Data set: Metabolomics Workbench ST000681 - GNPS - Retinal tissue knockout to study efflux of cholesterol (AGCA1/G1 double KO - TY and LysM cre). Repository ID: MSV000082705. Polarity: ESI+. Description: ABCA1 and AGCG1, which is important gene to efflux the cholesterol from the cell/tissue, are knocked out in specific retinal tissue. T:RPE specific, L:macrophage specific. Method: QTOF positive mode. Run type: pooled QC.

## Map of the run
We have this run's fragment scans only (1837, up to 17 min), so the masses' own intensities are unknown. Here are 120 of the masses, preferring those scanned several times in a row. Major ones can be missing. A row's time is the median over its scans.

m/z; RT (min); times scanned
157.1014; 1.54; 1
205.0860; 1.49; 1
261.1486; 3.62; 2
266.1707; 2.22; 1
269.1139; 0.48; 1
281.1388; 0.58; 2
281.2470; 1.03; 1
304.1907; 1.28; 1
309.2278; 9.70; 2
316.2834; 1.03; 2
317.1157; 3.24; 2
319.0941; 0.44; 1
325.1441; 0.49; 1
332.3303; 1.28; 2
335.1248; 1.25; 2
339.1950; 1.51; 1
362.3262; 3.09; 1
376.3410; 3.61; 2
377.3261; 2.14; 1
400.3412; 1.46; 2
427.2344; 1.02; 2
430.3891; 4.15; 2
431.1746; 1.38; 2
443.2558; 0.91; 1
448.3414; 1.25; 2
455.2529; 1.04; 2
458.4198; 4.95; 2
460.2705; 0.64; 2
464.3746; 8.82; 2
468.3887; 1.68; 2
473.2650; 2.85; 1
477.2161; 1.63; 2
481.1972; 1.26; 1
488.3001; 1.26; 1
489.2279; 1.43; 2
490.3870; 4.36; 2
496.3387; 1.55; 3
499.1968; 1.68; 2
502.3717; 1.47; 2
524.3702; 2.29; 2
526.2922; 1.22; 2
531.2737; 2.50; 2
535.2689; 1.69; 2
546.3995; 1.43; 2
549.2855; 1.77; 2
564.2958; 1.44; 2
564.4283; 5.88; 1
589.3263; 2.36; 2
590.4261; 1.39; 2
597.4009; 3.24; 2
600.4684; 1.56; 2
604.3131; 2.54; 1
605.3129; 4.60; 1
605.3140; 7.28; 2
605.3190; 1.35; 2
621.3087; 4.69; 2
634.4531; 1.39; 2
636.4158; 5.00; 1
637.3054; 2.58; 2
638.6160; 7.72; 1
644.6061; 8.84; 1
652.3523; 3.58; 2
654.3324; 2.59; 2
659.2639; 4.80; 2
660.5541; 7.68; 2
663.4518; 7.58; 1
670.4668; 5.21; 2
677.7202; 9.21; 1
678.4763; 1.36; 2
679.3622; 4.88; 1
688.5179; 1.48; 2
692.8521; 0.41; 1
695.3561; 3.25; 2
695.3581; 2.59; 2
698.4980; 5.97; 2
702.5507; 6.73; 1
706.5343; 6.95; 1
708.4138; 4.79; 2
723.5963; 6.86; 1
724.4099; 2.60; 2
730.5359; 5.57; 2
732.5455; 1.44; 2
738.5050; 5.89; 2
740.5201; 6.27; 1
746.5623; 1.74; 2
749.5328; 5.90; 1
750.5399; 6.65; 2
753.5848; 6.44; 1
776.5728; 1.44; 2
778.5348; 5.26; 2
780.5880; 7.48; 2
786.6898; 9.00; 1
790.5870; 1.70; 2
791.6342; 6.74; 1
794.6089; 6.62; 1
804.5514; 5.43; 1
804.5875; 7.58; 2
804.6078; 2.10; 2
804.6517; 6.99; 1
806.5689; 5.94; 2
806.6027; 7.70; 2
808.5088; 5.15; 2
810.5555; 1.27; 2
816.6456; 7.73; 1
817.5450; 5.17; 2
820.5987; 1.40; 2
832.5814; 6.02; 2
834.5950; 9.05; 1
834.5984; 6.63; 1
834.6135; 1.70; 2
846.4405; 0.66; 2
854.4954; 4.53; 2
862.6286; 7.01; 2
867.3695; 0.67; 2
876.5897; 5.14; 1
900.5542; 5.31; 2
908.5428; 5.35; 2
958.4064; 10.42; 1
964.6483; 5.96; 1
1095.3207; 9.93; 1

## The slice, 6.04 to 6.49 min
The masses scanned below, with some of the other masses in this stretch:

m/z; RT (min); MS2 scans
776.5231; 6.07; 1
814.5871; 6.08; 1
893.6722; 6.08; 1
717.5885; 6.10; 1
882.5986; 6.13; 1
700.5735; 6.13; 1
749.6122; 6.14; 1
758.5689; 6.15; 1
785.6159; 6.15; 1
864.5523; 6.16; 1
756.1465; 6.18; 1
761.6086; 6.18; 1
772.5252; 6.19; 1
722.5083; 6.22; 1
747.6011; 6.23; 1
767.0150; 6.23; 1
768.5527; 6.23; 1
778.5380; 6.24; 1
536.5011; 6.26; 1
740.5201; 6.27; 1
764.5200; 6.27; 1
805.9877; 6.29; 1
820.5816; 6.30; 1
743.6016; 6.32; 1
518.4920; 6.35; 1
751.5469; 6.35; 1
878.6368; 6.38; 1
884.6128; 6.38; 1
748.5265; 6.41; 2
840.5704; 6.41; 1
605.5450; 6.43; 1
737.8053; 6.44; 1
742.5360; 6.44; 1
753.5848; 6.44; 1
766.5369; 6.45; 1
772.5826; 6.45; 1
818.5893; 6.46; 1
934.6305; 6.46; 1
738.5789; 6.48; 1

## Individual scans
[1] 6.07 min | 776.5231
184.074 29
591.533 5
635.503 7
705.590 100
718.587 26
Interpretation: Ion formula probably C44H75NO8P+. Some main peaks are unassigned, so the spectrum may be mixed.

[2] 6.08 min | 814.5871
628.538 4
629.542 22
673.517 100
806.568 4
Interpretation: A weak lead: PS 39:1, C45H86NO10P, [M+H-H2O]+. Confidence 0.62.

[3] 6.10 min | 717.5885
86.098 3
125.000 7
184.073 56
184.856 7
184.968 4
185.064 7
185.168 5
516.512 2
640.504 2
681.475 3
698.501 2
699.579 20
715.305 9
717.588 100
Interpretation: SM 35:1;O2, C40H81N2O6P, [M+H]+; sphingomyelin by its class-specific fragments. Sum composition; the individual chains are not resolved.

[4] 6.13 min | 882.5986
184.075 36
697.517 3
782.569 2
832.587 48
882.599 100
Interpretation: [M+H]+ of PC 44:10, C52H84NO8P (rule-based lipid annotation). Only the total of carbons and double bonds is known.

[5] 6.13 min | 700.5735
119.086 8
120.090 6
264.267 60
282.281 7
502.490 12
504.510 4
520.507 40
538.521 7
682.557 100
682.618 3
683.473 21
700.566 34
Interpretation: [M+H]+ of HexCer 18:1;O2/16:0, C40H77NO8 (rule-based lipid annotation). Double-bond positions are not determined.

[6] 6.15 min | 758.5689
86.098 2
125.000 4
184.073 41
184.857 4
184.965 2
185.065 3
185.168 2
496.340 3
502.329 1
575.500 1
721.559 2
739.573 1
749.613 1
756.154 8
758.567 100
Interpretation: Lipid: PC 34:2 (C42H80NO8P, [M+H]+).

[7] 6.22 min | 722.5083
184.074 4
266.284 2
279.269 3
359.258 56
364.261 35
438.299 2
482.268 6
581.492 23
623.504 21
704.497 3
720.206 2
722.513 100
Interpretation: Ion formula C41H73NO7P+; adduct and structure open. Confidence 1.00. Class: Glycerophospholipids.

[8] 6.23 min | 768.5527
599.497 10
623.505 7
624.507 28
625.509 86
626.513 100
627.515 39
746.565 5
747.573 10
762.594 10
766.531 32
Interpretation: Ion formula probably C43H79NO8P+. Confidence 0.51.

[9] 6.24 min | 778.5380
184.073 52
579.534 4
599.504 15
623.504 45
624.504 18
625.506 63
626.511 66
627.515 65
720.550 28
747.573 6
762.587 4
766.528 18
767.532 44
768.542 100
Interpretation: PC 36:6, C44H76NO8P, [M+H]+; phosphatidylcholine by its class-specific fragments. Sum composition; the individual chains are not resolved.

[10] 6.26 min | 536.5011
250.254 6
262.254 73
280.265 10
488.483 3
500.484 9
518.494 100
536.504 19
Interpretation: Likely formula C34H65NO3 ([M+H]+, ion C34H66NO3+). Confidence 1.00. Class: Sphingolipids.

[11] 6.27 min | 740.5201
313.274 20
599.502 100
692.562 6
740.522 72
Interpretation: Level 3: PE 36:4 | C41H74NO8P | [M+H]+. Only the total of carbons and double bonds is known.

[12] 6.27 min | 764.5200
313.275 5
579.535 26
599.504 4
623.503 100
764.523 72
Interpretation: Lipid: PE 38:6 (C43H74NO8P, [M+H]+).

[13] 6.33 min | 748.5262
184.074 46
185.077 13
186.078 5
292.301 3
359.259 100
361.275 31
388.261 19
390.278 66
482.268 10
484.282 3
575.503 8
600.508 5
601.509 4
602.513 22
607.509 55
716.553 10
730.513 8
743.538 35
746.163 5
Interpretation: Ion formula C43H75NO7P+; adduct and structure open. Confidence 1.00. Class: Glycerophospholipids.

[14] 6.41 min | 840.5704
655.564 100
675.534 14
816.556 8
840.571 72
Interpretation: Ion formula probably C44H84NNaO10P+. Another ion of the same compound would help confirm this. Confidence 0.84.

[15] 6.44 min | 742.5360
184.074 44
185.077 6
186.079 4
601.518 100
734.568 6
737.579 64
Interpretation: Ion formula C41H77NO8P+; adduct and structure open. Confidence 0.98. Class: Glycerophospholipids.

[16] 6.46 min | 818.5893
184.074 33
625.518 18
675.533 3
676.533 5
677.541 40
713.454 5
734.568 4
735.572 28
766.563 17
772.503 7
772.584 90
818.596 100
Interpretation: Ion formula probably C44H85NO10P+. Confidence 0.55. Class: Glycerophospholipids.

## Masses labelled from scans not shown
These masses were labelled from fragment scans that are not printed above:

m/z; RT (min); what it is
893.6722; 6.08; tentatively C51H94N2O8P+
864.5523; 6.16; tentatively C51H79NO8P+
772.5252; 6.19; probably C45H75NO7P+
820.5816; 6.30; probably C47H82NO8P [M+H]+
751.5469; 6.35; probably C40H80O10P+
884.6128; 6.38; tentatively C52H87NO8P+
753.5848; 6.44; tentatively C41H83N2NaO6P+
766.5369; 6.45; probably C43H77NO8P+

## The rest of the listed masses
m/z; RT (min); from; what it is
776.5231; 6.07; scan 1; tentatively C44H75NO8P+ (the spectrum may be mixed)
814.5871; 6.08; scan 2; tentatively PS 39:1, C45H86NO10P [M+H-H2O]+
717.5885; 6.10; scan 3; SM 35:1;O2, C40H81N2O6P [M+H]+
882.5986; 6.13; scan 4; PC 44:10, C52H84NO8P [M+H]+
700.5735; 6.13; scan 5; HexCer 18:1;O2/16:0, C40H77NO8 [M+H]+
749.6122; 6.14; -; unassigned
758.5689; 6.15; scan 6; PC 34:2, C42H80NO8P [M+H]+
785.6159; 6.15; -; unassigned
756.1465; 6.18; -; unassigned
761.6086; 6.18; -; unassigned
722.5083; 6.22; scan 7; C41H73NO7P+
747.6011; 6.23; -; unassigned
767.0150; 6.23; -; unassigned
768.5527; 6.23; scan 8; tentatively C43H79NO8P+
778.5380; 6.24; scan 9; PC 36:6, C44H76NO8P [M+H]+
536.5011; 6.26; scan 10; probably C34H65NO3 [M+H]+
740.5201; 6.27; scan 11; PE 36:4, C41H74NO8P [M+H]+
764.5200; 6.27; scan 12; PE 38:6, C43H74NO8P [M+H]+
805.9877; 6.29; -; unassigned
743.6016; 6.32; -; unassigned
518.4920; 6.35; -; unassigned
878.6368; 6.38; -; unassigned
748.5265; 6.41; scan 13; C43H75NO7P+
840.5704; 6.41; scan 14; tentatively C44H84NNaO10P+
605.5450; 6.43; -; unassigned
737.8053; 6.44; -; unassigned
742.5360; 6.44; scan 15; C41H77NO8P+
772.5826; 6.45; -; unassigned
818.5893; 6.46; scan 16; tentatively C44H85NO10P+
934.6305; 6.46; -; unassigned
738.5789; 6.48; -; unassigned